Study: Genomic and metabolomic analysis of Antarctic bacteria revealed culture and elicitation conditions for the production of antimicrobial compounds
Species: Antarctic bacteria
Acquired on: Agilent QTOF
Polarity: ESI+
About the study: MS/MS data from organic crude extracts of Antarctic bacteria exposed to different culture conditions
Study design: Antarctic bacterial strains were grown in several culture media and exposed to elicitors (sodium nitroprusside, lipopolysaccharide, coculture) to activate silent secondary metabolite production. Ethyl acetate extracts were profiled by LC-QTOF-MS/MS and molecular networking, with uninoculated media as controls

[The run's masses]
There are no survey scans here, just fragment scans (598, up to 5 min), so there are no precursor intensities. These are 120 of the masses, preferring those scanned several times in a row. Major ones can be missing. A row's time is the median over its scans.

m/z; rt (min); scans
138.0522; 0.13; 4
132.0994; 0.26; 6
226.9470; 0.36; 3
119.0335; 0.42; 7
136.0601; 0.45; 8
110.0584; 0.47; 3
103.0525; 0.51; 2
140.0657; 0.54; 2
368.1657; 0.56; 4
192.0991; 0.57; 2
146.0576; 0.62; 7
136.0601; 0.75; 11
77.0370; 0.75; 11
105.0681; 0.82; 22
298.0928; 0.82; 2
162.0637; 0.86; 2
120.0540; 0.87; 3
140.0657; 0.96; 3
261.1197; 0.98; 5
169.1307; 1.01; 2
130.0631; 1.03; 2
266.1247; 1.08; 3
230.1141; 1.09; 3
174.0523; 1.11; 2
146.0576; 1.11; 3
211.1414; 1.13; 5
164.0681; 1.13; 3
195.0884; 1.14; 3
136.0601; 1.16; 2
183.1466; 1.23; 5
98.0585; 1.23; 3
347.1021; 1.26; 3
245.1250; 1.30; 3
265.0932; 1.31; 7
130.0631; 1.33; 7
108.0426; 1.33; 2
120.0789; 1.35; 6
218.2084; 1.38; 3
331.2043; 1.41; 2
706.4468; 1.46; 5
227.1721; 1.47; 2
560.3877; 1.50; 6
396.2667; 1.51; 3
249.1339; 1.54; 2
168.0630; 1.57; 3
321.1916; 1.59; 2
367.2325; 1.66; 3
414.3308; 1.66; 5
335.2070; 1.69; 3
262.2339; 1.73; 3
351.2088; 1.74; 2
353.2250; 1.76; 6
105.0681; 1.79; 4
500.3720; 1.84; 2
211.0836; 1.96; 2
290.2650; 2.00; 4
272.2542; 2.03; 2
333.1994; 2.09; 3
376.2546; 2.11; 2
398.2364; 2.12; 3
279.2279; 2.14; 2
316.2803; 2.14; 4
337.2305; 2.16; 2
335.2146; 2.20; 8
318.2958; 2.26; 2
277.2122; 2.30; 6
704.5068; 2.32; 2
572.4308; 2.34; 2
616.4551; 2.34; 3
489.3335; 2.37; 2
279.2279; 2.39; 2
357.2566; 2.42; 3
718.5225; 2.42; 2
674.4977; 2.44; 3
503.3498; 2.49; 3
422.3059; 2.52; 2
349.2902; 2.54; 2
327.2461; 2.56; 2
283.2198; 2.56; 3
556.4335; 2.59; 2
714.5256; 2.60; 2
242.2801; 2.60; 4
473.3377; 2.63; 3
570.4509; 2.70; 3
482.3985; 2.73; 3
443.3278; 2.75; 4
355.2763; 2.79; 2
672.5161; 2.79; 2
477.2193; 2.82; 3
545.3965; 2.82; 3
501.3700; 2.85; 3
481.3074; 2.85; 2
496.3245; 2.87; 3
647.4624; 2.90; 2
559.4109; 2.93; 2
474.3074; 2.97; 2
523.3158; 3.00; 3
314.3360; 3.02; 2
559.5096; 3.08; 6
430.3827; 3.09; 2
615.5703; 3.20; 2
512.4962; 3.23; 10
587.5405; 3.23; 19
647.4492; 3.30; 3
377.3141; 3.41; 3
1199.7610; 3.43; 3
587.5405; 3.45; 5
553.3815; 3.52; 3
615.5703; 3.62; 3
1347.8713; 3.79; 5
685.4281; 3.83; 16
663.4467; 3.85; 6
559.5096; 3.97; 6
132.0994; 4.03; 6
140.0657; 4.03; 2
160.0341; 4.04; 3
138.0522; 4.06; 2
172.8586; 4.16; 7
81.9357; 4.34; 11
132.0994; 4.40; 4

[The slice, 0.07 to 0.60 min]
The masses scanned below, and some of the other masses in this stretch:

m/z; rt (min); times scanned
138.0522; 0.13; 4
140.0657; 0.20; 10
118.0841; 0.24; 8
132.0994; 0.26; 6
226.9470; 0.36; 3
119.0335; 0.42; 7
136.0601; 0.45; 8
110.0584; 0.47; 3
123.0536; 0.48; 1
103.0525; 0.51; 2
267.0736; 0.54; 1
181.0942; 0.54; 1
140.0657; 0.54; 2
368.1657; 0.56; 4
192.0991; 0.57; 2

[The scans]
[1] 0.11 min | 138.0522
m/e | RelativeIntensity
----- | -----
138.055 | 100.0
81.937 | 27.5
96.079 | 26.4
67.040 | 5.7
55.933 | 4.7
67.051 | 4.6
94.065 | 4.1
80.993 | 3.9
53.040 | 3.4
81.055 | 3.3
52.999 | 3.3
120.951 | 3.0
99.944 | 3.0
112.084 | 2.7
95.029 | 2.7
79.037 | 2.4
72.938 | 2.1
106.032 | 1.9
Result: Ion formula probably C7H8NO2+.

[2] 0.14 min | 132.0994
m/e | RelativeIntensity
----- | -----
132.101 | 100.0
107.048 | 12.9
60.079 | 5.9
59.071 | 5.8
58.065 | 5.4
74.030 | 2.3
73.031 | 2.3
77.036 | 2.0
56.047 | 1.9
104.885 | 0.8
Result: Fragments with one fitting formula: 60.079 C3H10N+, 58.065 C3H8N+.

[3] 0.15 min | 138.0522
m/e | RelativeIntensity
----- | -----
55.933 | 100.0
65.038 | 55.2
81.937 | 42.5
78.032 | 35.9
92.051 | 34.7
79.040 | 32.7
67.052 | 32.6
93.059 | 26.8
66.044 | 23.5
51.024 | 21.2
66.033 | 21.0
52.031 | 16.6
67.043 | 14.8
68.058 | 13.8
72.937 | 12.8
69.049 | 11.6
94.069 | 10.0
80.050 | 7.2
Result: Ion formula probably C5H9NNaO2+. This scan alone may not settle the call.

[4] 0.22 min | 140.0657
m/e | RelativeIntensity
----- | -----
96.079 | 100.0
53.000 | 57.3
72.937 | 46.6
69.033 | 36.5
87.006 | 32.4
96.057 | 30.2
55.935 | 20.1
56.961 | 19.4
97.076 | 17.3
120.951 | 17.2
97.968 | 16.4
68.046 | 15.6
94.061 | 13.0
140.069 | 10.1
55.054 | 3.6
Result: Mass differences fit CH2O2 to 94.061.

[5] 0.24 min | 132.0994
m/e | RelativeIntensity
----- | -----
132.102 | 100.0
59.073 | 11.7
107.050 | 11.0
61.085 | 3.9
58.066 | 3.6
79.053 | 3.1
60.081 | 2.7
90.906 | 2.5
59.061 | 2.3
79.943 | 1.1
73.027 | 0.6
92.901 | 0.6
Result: Likely formula C6H13NO2 ([M+H]+, ion C6H14NO2+). (p = 0.82).
Peak assignments:
- 58.066 C3H8N+
- 60.081 C3H10N+
- 73.027 C3H5O2+
- 79.053 C6H7+
- 132.102 C6H14NO2+ (precursor)

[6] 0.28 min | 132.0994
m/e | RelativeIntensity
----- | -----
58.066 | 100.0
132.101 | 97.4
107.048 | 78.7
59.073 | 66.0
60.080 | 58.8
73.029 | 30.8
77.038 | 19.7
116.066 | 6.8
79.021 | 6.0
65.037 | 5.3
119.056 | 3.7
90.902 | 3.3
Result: Fragments with one fitting formula: 60.080 C3H10N+, 58.066 C3H8N+.

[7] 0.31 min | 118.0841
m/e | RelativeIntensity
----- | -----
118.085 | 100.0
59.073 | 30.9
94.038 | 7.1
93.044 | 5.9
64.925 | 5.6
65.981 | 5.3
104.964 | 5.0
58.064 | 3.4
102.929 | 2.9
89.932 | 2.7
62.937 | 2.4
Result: Mass differences fit C2H4O2 to 58.064. Fragments with one fitting formula: 58.064 C3H8N+.

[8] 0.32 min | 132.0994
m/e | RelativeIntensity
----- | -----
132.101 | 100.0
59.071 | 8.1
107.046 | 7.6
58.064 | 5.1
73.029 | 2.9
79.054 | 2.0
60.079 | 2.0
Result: Likely formula C6H13NO2 ([M+H]+, ion C6H14NO2+). (p = 0.85).
Peak assignments:
- 58.064 C3H8N+
- 60.079 C3H10N+
- 73.029 C3H5O2+
- 79.054 C6H7+
- 132.101 C6H14NO2+ (precursor)

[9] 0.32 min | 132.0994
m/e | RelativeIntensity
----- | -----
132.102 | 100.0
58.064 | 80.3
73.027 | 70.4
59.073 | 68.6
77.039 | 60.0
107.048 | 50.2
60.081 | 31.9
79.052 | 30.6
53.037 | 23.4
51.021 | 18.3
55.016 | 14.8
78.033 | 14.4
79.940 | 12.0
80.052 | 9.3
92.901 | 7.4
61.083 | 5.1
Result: Likely formula C6H13NO2 ([M+H]+, ion C6H14NO2+). (p = 0.86).
Peak assignments:
- 51.021 C4H3+
- 53.037 C4H5+
- 55.016 C3H3O+
- 58.064 C3H8N+
- 60.081 C3H10N+
- 73.027 C3H5O2+
- 79.052 C6H7+
- 132.102 C6H14NO2+ (precursor)

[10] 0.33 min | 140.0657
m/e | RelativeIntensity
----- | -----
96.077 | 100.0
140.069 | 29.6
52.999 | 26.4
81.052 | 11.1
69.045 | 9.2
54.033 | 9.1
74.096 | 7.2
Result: Mass differences fit CO2 to 96.077.

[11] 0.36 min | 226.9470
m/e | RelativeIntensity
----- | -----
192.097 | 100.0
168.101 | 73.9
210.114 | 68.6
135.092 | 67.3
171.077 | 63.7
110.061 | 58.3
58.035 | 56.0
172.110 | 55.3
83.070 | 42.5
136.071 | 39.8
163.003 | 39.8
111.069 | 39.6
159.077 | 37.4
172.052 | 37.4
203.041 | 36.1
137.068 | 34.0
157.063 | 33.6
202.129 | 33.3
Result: Not annotated.

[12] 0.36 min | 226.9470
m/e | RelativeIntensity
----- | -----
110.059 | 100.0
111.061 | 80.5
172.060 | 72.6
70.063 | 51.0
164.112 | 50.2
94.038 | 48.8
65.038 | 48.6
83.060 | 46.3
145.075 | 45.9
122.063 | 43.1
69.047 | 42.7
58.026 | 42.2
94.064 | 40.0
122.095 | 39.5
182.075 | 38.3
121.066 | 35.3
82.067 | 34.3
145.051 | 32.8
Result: No confident match or formula.

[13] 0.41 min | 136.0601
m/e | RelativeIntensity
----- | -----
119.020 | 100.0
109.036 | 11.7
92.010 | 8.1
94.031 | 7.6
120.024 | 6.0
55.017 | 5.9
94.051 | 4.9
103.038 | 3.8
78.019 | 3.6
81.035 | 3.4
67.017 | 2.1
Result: Ion formula probably C5H6N5+. This scan alone may not settle the call.

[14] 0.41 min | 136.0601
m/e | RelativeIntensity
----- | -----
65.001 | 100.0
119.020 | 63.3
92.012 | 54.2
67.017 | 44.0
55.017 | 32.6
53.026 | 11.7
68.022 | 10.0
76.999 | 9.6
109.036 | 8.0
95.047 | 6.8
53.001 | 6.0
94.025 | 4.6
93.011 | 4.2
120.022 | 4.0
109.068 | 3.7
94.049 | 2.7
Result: Ion formula probably C5H6N5+. This scan alone may not settle the call. Some main peaks are unassigned, so the spectrum may be mixed.

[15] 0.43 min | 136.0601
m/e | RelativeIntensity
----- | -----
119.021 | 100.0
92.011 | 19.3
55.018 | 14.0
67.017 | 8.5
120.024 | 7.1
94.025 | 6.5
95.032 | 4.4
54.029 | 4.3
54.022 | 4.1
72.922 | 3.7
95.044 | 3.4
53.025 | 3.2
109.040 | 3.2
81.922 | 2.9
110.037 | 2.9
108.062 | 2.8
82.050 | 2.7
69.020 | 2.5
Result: Ion formula probably C5H6N5+. This scan alone may not settle the call.

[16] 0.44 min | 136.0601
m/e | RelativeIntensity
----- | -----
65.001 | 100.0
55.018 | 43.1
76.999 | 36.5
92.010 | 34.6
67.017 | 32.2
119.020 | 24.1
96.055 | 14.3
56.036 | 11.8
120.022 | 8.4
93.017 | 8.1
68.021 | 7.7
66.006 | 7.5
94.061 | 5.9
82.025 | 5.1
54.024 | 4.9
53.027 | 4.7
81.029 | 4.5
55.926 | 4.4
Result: Ion formula probably C5H6N5+. This scan alone may not settle the call. Some main peaks are unassigned, so the spectrum may be mixed.

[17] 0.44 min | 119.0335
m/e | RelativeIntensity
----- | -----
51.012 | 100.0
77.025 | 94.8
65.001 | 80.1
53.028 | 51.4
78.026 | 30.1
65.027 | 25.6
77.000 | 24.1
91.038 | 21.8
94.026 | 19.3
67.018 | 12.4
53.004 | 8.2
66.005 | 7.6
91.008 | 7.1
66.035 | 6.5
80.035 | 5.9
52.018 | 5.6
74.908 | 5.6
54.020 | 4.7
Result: Mass differences fit CO to 91.038, 3 H2O to 65.001. Fragments with one fitting formula: 91.038 C3H7O3+, 66.035 C4H4N+.

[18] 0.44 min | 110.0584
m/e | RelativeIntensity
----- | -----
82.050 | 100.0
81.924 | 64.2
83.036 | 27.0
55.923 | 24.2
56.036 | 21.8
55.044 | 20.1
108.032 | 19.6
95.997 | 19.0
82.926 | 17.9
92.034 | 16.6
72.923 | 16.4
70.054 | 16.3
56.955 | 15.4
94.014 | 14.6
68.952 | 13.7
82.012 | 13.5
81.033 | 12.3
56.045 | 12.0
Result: Composition C6H8NO+; not identified further. This scan alone may not settle the call.

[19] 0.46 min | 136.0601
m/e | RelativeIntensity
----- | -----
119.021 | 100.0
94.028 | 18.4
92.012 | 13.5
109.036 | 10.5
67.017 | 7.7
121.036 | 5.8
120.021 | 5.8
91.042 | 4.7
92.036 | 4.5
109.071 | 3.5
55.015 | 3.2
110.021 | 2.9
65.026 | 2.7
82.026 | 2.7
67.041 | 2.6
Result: Ion formula probably C5H6N5+. This scan alone may not settle the call.

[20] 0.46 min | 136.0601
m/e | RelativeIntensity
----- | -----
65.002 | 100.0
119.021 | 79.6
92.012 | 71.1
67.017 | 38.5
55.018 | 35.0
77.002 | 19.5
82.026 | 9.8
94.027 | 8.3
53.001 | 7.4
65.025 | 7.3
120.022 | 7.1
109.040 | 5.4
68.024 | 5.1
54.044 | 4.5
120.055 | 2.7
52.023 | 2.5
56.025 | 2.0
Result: Ion formula probably C5H6N5+. This scan alone may not settle the call. Some main peaks are unassigned, so the spectrum may be mixed.

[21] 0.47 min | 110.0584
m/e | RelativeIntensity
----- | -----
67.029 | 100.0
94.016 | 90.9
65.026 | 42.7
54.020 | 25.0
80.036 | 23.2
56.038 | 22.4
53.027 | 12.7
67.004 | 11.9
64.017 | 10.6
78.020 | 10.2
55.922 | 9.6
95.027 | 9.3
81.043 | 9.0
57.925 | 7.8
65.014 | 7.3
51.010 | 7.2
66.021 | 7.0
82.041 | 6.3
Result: Composition C6H8NO+; not identified further. This scan alone may not settle the call. Some main peaks are unassigned, so the spectrum may be mixed.

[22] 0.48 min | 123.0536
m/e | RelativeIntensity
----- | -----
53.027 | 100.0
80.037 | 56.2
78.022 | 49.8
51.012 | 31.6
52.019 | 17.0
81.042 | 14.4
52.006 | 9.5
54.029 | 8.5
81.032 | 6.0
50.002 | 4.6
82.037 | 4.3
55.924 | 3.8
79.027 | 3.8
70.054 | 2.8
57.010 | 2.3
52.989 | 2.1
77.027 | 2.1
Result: Ion formula probably C6H7N2O+. This scan alone may not settle the call. (p = 0.68).
Peak assignments:
- 50.002 C3N+
- 52.019 C3H2N+
- 81.032 C5H5O+
Possible structures for C6H6N2O [M+H]+ (probability):
- 0.08 2-Acetylpyrazine, CC(=O)c1cnccn1
- 0.03 3-methyl-1H-pyrrolo[3,4-c][1,2]oxazole, Cc1o[nH]c2cncc1-2
- 0.89 something else

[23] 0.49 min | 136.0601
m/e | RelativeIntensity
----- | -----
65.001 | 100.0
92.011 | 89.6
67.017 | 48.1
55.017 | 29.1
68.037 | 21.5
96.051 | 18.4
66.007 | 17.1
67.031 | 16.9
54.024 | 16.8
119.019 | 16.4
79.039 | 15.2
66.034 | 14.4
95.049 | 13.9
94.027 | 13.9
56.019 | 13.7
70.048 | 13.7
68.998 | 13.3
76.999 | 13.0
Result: Ion formula probably C5H6N5+. This scan alone may not settle the call.

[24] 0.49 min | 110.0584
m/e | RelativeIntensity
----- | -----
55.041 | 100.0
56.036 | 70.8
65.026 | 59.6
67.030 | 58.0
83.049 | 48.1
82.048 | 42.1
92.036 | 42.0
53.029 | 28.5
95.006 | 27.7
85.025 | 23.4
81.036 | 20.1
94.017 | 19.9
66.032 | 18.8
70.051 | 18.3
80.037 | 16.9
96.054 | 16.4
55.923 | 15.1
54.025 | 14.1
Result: Composition C6H8NO+; not identified further. This scan alone may not settle the call.

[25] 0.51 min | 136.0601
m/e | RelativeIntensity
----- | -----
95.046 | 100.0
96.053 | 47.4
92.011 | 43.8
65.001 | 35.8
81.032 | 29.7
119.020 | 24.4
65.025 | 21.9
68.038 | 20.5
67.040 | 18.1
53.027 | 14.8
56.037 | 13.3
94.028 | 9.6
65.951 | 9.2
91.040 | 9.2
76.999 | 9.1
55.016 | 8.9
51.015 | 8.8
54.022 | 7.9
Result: Ion formula probably C5H6N5+. This scan alone may not settle the call. (p = 0.73)

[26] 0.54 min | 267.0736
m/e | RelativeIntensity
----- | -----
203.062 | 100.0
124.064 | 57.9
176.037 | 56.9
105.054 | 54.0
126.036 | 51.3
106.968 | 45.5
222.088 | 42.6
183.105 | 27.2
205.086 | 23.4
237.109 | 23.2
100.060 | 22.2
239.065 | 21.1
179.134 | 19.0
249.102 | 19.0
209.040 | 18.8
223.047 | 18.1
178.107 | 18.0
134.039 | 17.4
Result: Ion formula probably C10H16N2NaO3S+. This scan alone may not settle the call. (p = 0.65).
Peak assignments:
- 105.054 C4H9O3+
- 106.968 C2N2NaS+
- 176.037 C6H10NO3S+
- 203.062 C9H12N2NaS+
Possible structures for C10H16N2O3S [M+Na]+ (probability):
- 0.22 Cyclo(L-Pro-OMet), C[S+]([O-])CCC1NC(=O)C2CCCN2C1=O
- 0.78 something else

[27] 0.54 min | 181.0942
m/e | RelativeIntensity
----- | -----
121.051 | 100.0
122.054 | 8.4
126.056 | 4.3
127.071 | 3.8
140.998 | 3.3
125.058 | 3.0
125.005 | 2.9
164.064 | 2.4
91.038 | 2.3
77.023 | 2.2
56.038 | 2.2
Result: Ion formula probably C7H14N2NaO2+. This ion alone may not settle the call. (p = 0.58).
Peak assignments:
- 126.056 C6H8NO2+

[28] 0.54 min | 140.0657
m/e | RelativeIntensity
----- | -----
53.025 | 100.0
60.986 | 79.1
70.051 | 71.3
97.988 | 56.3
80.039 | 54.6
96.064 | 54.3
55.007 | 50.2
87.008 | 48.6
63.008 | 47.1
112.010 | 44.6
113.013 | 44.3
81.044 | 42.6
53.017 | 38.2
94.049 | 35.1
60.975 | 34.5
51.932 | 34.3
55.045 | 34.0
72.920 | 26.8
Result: No annotation.

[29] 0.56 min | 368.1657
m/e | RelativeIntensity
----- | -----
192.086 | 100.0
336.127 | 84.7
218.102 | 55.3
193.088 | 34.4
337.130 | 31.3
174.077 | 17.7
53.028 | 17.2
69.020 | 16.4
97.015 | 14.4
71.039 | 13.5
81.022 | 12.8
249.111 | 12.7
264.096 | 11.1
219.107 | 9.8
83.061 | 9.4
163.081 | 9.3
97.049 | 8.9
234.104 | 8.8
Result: Fragments with one fitting formula: 97.049 C3H5N4+, 83.061 C4H7N2+.

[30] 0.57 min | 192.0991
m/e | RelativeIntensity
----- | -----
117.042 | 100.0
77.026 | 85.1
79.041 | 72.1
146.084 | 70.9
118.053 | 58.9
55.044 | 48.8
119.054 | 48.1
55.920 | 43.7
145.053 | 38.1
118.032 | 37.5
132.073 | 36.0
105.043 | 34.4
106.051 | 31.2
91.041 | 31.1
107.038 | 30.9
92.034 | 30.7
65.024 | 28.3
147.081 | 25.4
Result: No confident match or formula.

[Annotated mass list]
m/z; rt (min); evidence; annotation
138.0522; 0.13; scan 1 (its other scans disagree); tentatively C7H8NO2+
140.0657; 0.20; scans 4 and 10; not assigned
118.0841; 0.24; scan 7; not assigned
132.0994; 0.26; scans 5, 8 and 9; probably C6H13NO2 [M+H]+
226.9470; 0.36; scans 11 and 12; not assigned
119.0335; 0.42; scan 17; not assigned
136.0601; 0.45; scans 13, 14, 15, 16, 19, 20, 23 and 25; tentatively C5H6N5+
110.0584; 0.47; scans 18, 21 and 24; probably C6H8NO+
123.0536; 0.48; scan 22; tentatively C6H7N2O+
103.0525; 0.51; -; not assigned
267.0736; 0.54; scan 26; tentatively C10H16N2NaO3S+
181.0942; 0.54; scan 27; tentatively C7H14N2NaO2+
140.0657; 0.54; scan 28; not assigned
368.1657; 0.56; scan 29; not assigned
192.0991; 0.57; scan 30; not assigned